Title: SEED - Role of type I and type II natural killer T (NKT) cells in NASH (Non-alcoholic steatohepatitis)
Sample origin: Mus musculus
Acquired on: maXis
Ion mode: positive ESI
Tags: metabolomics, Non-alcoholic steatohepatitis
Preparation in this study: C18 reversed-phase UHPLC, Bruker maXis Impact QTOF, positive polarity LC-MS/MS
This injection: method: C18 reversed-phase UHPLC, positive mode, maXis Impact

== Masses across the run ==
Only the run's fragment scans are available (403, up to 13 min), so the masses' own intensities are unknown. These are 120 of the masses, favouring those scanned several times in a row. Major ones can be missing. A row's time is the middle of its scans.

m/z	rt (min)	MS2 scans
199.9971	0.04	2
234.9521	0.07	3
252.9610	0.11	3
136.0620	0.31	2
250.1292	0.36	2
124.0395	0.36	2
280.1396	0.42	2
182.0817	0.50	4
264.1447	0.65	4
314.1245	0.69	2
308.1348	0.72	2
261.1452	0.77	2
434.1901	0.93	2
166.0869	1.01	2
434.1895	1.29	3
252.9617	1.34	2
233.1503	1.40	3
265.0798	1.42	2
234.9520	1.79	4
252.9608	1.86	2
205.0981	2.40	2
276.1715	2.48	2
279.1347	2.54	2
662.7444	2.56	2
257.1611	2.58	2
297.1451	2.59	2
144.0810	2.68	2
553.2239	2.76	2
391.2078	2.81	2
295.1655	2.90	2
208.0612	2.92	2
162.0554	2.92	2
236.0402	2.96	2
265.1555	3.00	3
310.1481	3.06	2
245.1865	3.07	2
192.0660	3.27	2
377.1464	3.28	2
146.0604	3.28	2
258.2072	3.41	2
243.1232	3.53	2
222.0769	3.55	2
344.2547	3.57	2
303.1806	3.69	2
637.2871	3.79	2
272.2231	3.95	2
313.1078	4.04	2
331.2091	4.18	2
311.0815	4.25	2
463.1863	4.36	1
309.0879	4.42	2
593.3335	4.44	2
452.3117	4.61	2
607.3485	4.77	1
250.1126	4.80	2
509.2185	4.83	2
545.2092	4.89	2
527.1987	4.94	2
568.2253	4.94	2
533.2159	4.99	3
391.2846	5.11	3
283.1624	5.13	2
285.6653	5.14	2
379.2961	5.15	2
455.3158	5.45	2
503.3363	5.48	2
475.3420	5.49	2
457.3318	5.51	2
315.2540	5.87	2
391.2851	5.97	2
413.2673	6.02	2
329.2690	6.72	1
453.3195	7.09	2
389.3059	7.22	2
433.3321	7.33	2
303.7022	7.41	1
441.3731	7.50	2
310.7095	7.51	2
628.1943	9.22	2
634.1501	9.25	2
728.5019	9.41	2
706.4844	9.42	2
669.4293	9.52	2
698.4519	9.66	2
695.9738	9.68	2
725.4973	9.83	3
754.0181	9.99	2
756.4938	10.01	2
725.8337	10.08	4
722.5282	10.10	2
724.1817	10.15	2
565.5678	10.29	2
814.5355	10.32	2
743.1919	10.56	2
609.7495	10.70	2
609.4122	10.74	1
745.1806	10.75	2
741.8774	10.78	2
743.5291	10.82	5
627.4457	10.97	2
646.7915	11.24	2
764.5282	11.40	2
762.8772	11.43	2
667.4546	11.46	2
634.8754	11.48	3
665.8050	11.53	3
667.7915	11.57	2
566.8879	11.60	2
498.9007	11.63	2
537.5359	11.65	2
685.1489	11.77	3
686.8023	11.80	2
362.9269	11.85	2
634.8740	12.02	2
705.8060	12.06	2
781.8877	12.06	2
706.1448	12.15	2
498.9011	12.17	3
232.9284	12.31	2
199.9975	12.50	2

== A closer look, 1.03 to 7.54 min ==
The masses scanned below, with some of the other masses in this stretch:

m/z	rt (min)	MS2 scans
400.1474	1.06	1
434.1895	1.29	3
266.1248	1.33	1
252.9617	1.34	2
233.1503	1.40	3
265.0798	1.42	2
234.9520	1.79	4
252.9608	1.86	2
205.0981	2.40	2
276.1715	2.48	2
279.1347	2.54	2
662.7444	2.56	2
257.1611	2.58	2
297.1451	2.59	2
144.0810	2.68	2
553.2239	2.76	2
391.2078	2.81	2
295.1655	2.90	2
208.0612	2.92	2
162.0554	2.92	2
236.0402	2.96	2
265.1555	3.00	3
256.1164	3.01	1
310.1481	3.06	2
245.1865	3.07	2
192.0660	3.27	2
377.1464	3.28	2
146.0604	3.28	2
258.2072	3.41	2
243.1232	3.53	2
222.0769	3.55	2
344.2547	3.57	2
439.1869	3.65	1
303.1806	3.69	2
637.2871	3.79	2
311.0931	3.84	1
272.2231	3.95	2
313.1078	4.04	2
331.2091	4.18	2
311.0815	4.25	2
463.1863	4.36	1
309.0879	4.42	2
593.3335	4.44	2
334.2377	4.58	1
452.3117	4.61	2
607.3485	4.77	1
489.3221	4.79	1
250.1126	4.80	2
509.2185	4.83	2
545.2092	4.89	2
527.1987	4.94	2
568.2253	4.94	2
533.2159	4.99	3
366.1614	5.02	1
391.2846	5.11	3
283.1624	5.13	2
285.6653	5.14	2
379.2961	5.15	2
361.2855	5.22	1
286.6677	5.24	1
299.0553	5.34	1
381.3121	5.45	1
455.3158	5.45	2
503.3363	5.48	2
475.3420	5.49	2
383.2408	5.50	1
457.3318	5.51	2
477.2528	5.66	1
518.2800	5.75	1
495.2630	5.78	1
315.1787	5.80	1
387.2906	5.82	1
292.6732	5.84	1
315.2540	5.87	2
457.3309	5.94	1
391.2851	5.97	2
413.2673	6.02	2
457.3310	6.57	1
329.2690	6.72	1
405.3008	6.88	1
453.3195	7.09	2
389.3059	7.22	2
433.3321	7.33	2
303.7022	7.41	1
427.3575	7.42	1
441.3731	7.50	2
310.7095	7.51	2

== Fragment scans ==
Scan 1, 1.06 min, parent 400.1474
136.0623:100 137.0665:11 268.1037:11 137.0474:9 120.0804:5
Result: [M+H]+ of C15H21N5O8; a weak lead is Nc1ncnc2c1ncn2C1OC(COC2OC(CO)C(O)C2O)C(O)C1O or something close to it. (p = 0.51). Likely class: Purine nucleosides.
Peak assignments: 120.0804 C8H10N+; 136.0623 C5H6N5+
Chance of each structure for C15H21N5O8 [M+H]+: Nc1ncnc2c1ncn2C1OC(COC2OC(CO)C(O)C2O)C(O)C1O, p=0.27; Nc1ncnc2c1ncn2C1OC(CO)C(OC2OC(CO)C(O)C2O)C1O, p=0.18; Nc1ncnc2c1ncn2C1OC(CO)C(O)C1OC1OC(CO)C(O)C1O, p=0.11; Nc1ncnc2c1ncn2C1OC(COC2OCC(O)C(O)C2O)C(O)C1O, p=0.04; OCC1OC(Nc2ncnc3c2ncn3C2OC(CO)C(O)C2O)C(O)C1O, p=0.04; other, p=0.36

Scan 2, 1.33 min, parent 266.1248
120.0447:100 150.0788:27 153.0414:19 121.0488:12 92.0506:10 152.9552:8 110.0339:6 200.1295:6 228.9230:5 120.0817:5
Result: No confident formula. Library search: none.

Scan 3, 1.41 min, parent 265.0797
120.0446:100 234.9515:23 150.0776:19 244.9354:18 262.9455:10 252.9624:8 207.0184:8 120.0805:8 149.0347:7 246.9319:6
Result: Fragments with one fitting formula: 150.0776 C6H8N5+, 120.0805 C8H10N+. No confident formula. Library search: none.

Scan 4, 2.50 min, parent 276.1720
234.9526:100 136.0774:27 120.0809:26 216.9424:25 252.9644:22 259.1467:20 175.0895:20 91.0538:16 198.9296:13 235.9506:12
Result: Tentative composition C15H22N3O2+. A better scan would help confirm this. Some main peaks are unassigned, so the spectrum may be mixed.

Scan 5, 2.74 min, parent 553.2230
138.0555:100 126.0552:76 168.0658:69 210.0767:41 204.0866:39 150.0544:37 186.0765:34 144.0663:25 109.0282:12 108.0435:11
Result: C22H37N2O14+; most likely C22H36N2O14 as [M+H]+. No structure assigned. (p = 0.79).
Peak assignments: 109.0282 C6H5O2+; 126.0552 C6H8NO2+; 138.0555 C7H8NO2+; 144.0663 C6H10NO3+; 150.0544 C8H8NO2+; 168.0658 C8H10NO3+; 186.0765 C8H12NO4+; 204.0866 C8H14NO5+; 210.0767 C10H12NO4+
Chance of each structure for C22H36N2O14 [M+H]+: COC(=O)C(C)OC1C(NC(C)=O)C(O)OC(COC(C)=O)C1OC1OC(CO)C(O)C(O)C1NC(C)=O (in silico), p=0.15; other, p=0.85

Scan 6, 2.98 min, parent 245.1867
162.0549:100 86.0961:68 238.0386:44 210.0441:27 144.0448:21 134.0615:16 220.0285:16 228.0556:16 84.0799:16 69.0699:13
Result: Ion formula C12H25N2O3+; adduct and structure open. A better scan would help confirm this. Some main peaks are unassigned, so the spectrum may be mixed.

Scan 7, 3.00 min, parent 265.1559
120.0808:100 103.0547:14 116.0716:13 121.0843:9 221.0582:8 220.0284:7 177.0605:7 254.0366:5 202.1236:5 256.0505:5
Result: C14H21N2O3+; most likely C14H20N2O3 as [M+H]+. No structure assigned. (p = 0.86). Likely class: Carboxylic acids and derivatives.
Peak assignments: 103.0547 C8H7+; 116.0716 C5H10NO2+; 120.0808 C8H10N+; 202.1236 C13H16NO+

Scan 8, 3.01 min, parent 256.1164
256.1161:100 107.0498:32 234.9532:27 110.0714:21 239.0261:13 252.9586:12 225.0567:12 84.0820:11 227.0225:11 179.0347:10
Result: Fragments with one fitting formula: 110.0714 C5H8N3+. Possible markers: 110.0714 (histidine immonium). No confident formula. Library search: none.

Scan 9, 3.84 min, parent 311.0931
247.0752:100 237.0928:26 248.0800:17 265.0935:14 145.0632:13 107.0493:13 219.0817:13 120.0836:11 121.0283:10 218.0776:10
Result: Tentative composition C18H15O5+. A better scan would help confirm this. (p = 0.72).
Peak assignments: 107.0493 C7H7O+; 121.0283 C7H5O2+; 219.0817 C16H11O+; 247.0752 C17H11O2+

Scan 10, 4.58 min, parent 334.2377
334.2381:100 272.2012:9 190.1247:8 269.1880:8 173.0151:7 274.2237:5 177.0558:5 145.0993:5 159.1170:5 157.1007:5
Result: Ion formula C20H32NO3+; adduct and structure open. A better scan would help confirm this.

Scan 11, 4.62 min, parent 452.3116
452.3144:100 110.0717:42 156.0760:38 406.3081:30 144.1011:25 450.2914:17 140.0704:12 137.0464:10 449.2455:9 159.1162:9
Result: Tentative composition C24H42N3O5+. A better scan would help confirm this.

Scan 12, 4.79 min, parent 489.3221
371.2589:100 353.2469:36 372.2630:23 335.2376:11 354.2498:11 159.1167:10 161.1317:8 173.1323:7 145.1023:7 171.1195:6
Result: C29H45O6+; most likely C29H44O6 as [M+H]+. No structure assigned. A better scan would help confirm this. (p = 0.74).
Peak assignments: 145.1023 C11H13+; 159.1167 C12H15+; 173.1323 C13H17+; 353.2469 C24H33O2+; 371.2589 C24H35O3+
Chance of each structure for C29H44O6 [M+H]+: CC1(C)CCC2(C(=O)O)CCC3=C(CCC4C3(C)CCC3C4(C)CC(O)C(O)C3(C)C(=O)O)C2C1, p=0.23; other, p=0.77

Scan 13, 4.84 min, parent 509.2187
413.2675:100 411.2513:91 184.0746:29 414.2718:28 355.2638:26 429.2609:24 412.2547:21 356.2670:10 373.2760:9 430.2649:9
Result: C24H38NaO8S+; most likely C24H38O8S as [M+Na]+. No structure assigned. (p = 0.92). Likely class: Steroids and steroid derivatives. A better scan would help confirm this.
Peak assignments: 411.2513 C24H36NaO4+; 413.2675 C24H38NaO4+; 429.2609 C24H38NaO5+
Chance of each structure for C24H38O8S [M+Na]+: CC(CCC(=O)O)C1CCC2C3C(O)CC4CC(OS(=O)(=O)O)CCC4(C)C3CC(=O)C12C (in silico), p=0.12; CC(CCC(=O)O)C1CCC2C3C(OS(=O)(=O)O)CC4CC(=O)CCC4(C)C3CC(O)C12C, p=0.11; CC(CCC(=O)O)C1CCC2C3C(=O)CC4CC(O)CCC4(C)C3CC(OS(=O)(=O)O)C12C (in silico), p=0.03; other, p=0.74

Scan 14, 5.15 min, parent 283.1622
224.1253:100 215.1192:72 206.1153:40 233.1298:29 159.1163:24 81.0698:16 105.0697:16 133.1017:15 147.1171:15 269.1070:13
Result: Fragments with one fitting formula: 81.0698 C6H9+. No confident formula. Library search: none.

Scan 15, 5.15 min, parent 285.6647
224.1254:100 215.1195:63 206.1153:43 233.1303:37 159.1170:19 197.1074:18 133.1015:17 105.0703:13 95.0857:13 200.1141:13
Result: No confident formula. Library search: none.

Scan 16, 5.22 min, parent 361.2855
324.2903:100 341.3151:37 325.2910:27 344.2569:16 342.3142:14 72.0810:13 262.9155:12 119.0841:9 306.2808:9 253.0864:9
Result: Tentative composition C22H37N2O2+. Another ion of the same compound would help confirm this. Some main peaks are unassigned, so the spectrum may be mixed.

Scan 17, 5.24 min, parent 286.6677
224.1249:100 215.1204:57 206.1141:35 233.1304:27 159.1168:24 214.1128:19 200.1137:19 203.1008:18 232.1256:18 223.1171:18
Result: No confident formula. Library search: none.

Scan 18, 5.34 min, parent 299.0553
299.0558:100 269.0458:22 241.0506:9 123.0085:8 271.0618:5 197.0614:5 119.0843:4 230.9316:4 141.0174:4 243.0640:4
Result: Ion formula C16H11O6+; adduct and structure open. A better scan would help confirm this.

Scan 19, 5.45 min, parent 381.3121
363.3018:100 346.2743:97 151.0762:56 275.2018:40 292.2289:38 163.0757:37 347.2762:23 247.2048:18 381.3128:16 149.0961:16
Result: Tentative composition C22H41N2O3+. (p = 0.55).
Peak assignments: 149.0961 C10H13O+; 151.0762 C9H11O2+; 163.0757 C10H11O2+; 346.2743 C22H36NO2+; 363.3018 C22H39N2O2+; 381.3128 C22H41N2O3+ (precursor)

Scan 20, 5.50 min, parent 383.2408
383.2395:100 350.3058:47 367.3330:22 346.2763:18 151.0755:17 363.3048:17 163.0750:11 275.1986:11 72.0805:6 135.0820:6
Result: Fragments with one fitting formula: 72.0805 C4H10N+. No confident formula. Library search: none.

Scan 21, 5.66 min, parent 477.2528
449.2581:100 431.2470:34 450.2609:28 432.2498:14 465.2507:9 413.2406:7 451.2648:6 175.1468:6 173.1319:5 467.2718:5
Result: Precursor loses CO to 449.2581, CH2O2 to 431.2470. No confident formula. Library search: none.

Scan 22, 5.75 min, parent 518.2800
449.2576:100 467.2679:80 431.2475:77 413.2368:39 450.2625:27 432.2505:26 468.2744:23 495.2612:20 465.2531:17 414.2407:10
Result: Ranked ion formulas (unconfirmed): C25H44NO8S+, score 0.24. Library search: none.

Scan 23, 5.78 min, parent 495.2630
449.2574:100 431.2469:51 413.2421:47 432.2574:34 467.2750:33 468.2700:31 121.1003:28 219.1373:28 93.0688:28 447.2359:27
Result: Precursor loses CH2O2 to 449.2574, CH2O2 + H2O to 431.2469. No confident formula. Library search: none.

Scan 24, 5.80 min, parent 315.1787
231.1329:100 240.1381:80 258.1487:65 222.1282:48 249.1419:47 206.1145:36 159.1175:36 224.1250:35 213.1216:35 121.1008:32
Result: Fragments with one fitting formula: 159.1175 C12H15+, 121.1008 C9H13+. No confident formula. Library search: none.

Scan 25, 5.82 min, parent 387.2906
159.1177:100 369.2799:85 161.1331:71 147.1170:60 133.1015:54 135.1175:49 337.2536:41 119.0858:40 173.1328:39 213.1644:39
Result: Likely COC(=O)CCC(C)C1CCC2C3C(O)C(O)C4CC(O)CCC4(C)C3CCC12C or a close isomer (C25H42O5, [M+H-2H2O]+). (p = 0.84). Likely class: Steroids and steroid derivatives.
Peak assignments: 119.0858 C9H11+; 133.1015 C10H13+; 135.1175 C10H15+; 147.1170 C11H15+; 159.1177 C12H15+; 161.1331 C12H17+; 173.1328 C13H17+; 213.1644 C16H21+; 337.2536 C24H33O+; 369.2799 C25H37O2+
Chance of each structure: COC(=O)CCC(C)C1CCC2C3C(O)C(O)C4CC(O)CCC4(C)C3CCC12C as [M+H-2H2O]+, p=0.23; COC(=O)CCC(C)C1CCC2C3C(O)CC4(O)CC(O)CCC4(C)C3CCC12C as [M+H-2H2O]+, p=0.08; COC(=O)CCC(C)C1CCC2C3CC(=O)C4CC(O)CCC4(C)C3CCC12C as [M+H-H2O]+, p=0.04; other, p=0.65

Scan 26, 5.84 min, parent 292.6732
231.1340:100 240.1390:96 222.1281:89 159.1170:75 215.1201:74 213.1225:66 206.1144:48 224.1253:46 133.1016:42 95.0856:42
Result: No confident formula. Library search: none.

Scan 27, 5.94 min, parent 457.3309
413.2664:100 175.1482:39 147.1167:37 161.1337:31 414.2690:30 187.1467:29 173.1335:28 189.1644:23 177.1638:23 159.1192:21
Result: Ion formula C29H45O4+; adduct and structure open. (p = 0.91).
Peak assignments: 147.1167 C11H15+; 161.1337 C12H17+; 173.1335 C13H17+; 175.1482 C13H19+; 177.1638 C13H21+; 189.1644 C14H21+
Chance of each structure for C29H44O4 [M+H]+: 30-Norhederagenin, C=C1CCC2(C(=O)O)CCC3(C)C(=CCC4C5(C)CCC(O)C(C)(CO)C5CCC43C)C2C1, p=0.14; other, p=0.86

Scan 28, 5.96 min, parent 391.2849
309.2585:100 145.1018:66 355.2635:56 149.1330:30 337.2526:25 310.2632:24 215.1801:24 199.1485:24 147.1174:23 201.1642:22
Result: 12-Ketolithocholic acid, C24H38O4, [M+H]+, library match (level 2). SMILES CC(CCC(=O)O)C1CCC2C3CCC4CC(O)CCC4(C)C3CC(=O)C12C. (Lipids and lipid-like molecules > Steroids and steroid derivatives).
Peak assignments: 145.1018 C11H13+; 147.1174 C11H15+; 149.1330 C11H17+; 199.1485 C15H19+; 201.1642 C15H21+; 215.1801 C16H23+; 309.2585 C23H33+; 337.2526 C24H33O+; 355.2635 C24H35O2+

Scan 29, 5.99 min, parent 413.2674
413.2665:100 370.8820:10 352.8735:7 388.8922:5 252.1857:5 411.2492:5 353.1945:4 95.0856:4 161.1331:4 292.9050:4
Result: Elutes with scan 28, and together they fit one molecule, C24H38O4, as [M+H]+ there and [M+Na]+ here. That would make the ion C24H38NaO4+.

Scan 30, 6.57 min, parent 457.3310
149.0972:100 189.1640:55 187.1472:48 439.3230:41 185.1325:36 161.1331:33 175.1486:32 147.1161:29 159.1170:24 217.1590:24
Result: C29H45O4+; most likely C29H44O4 as [M+H]+. No structure assigned. (p = 0.85).
Peak assignments: 147.1161 C11H15+; 149.0972 C10H13O+; 159.1170 C12H15+; 161.1331 C12H17+; 175.1486 C13H19+; 185.1325 C14H17+; 189.1640 C14H21+; 217.1590 C15H21O+; 439.3230 C29H43O3+
Chance of each structure for C29H44O4 [M+H]+: 30-Norhederagenin, C=C1CCC2(C(=O)O)CCC3(C)C(=CCC4C5(C)CCC(O)C(C)(CO)C5CCC43C)C2C1, p=0.11; CC(C)=CCCC1=C2C(CC3(C)C2CC(O)C2C4(C)CCC(O)C(C)C4CCC23C)OC1=O, p=0.04; other, p=0.85

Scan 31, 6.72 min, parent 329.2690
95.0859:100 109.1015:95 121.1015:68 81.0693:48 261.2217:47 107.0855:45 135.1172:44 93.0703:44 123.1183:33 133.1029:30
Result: Tentatively the lipid FA 18:1;O2 methyl ester (C19H36O4, [M+H]+). (p = 0.59).
Peak assignments: 81.0693 C6H9+; 93.0703 C7H9+; 95.0859 C7H11+; 107.0855 C8H11+; 109.1015 C8H13+; 121.1015 C9H13+; 135.1172 C10H15+; 261.2217 C18H29O+

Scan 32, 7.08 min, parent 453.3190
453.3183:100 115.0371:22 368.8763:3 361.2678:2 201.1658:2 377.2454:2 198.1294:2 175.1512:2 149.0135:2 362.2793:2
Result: C24H46NaO6+; most likely C24H46O6 as [M+Na]+. No structure assigned. (p = 0.89).
Peak assignments: 115.0371 C3H8NaO3+; 453.3183 C24H46NaO6+ (precursor)

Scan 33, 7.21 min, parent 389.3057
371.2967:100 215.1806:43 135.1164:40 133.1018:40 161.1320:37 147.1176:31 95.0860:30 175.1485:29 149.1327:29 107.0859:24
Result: Ion formula C25H41O3+; adduct and structure open. (p = 1.00). Likely class: Steroids and steroid derivatives.
Peak assignments: 95.0860 C7H11+; 107.0859 C8H11+; 133.1018 C10H13+; 135.1164 C10H15+; 147.1176 C11H15+; 149.1327 C11H17+; 161.1320 C12H17+; 175.1485 C13H19+; 215.1806 C16H23+
Chance of each structure for C25H42O4 [M+H-H2O]+: Methyl Deoxycholate, COC(=O)CCC(C)C1CCC2C3CCC4CC(O)CCC4(C)C3CC(O)C12C, p=0.23; COC1CCC2(C)C(CCC3C2CC(O)C2(C)C(C(C)CCC(=O)O)CCC32)C1, p=0.03; other, p=0.74

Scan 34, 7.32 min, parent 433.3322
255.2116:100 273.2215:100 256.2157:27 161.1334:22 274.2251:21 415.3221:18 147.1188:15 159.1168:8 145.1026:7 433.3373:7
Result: [M+H]+ of C27H44O4; a weak lead is Barbourgenin, CC1C2C(CC3C4CCC5CC(O)CCC5(C)C4CCC32C)OC12CCC(CO)CO2 or something close to it. (p = 0.50).
Peak assignments: 159.1168 C12H15+; 161.1334 C12H17+; 255.2116 C19H27+; 273.2215 C19H29O+; 415.3221 C27H43O3+

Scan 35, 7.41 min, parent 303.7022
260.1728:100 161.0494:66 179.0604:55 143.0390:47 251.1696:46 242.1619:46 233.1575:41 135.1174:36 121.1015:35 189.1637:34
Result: No confident formula. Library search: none.

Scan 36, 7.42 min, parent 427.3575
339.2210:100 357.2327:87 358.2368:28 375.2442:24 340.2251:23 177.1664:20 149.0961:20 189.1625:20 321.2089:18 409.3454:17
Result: Tentative composition C29H47O2+. This spectrum alone may not be enough to confirm it. Some main peaks are unassigned, so the spectrum may be mixed.

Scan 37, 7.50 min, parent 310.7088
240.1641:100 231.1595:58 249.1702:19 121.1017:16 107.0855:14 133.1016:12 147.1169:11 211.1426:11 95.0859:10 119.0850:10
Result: Fragments with one fitting formula: 107.0855 C8H11+, 95.0859 C7H11+. No confident formula. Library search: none.

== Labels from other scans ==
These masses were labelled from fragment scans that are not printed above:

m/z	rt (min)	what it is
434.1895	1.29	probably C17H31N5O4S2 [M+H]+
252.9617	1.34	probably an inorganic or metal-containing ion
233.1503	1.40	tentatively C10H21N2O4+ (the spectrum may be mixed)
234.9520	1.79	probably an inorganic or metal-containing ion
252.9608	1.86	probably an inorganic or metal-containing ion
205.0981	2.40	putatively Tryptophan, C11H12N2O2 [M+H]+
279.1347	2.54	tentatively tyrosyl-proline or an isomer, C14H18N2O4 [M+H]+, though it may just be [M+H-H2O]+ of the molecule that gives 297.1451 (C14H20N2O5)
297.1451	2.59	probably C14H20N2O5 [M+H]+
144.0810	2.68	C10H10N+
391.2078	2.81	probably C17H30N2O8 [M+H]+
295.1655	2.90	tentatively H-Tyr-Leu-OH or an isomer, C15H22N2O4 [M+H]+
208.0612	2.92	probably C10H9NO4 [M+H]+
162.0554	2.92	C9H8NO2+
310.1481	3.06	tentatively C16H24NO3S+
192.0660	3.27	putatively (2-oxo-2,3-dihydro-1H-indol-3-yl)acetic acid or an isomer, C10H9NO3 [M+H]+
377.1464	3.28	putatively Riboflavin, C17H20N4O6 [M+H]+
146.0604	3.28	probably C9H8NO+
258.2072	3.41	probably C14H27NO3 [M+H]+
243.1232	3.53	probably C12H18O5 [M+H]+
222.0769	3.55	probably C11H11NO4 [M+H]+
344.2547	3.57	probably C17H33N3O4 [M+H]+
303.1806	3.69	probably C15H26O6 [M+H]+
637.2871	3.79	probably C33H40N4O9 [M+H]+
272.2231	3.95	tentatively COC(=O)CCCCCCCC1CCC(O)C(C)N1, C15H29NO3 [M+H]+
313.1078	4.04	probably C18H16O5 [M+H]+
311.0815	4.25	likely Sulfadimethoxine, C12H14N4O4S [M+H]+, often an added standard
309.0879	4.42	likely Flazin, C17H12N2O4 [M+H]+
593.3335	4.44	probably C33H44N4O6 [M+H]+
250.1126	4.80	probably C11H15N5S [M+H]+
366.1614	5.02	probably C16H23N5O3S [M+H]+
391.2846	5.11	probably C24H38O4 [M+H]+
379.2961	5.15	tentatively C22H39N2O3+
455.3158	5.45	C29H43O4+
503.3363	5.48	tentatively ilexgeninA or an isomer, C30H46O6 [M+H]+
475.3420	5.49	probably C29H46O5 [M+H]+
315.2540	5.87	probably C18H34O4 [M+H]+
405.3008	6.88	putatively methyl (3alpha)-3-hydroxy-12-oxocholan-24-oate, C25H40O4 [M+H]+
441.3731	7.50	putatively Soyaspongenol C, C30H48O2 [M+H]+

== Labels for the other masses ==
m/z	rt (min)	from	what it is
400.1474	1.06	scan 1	tentatively Nc1ncnc2c1ncn2C1OC(COC2OC(CO)C(O)C2O)C(O)C1O or an isomer, C15H21N5O8 [M+H]+
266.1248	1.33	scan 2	not assigned
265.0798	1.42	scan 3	not assigned
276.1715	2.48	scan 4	tentatively C15H22N3O2+ (the spectrum may be mixed)
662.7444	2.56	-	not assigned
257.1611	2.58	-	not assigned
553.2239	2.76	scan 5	probably C22H36N2O14 [M+H]+
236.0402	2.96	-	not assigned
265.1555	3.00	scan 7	probably C14H20N2O3 [M+H]+
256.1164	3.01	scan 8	not assigned
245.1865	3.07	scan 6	probably C12H25N2O3+ (the spectrum may be mixed)
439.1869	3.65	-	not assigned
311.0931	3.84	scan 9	tentatively C18H15O5+
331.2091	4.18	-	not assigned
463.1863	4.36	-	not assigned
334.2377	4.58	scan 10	probably C20H32NO3+
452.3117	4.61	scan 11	tentatively C24H42N3O5+
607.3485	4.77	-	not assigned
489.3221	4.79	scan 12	probably C29H44O6 [M+H]+
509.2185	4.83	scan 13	probably C24H38O8S [M+Na]+
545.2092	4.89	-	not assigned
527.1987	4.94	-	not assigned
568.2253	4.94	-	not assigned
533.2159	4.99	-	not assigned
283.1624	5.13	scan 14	not assigned
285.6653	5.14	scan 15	not assigned
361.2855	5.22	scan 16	tentatively C22H37N2O2+ (the spectrum may be mixed)
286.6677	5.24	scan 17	not assigned
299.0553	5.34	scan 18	probably C16H11O6+
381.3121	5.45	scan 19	tentatively C22H41N2O3+
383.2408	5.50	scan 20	not assigned
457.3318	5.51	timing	probably [M+H-H2O]+ of the molecule that gives 475.3420 (C29H46O5)
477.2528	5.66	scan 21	not assigned
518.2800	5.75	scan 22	not assigned
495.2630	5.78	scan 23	not assigned
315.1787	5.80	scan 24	not assigned
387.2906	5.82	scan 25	likely COC(=O)CCC(C)C1CCC2C3C(O)C(O)C4CC(O)CCC4(C)C3CCC12C or an isomer, C25H42O5 [M+H-2H2O]+
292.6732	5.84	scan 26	not assigned
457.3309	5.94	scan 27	C29H45O4+
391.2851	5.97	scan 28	putatively 12-Ketolithocholic acid, C24H38O4 [M+H]+
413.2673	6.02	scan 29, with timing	probably [M+Na]+ of the molecule that gives 391.2851 (putatively 12-Ketolithocholic acid)
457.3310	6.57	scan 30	probably C29H44O4 [M+H]+
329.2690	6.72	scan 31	tentatively FA 18:1;O2 methyl ester, C19H36O4 [M+H]+
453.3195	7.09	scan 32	probably C24H46O6 [M+Na]+
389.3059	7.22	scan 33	C25H41O3+
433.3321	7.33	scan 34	tentatively Barbourgenin or an isomer, C27H44O4 [M+H]+
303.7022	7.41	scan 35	not assigned
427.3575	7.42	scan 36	tentatively C29H47O2+ (the spectrum may be mixed)
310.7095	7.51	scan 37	not assigned

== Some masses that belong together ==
- At 5.49 min, 2 masses probably come from one molecule, C29H46O5: 475.3420 [M+H]+ and 457.3318 [M+H-H2O]+.
- At 5.97 min, 2 masses probably come from one molecule, putatively 12-Ketolithocholic acid (C24H38O4): 391.2851 [M+H]+ and 413.2673 [M+Na]+.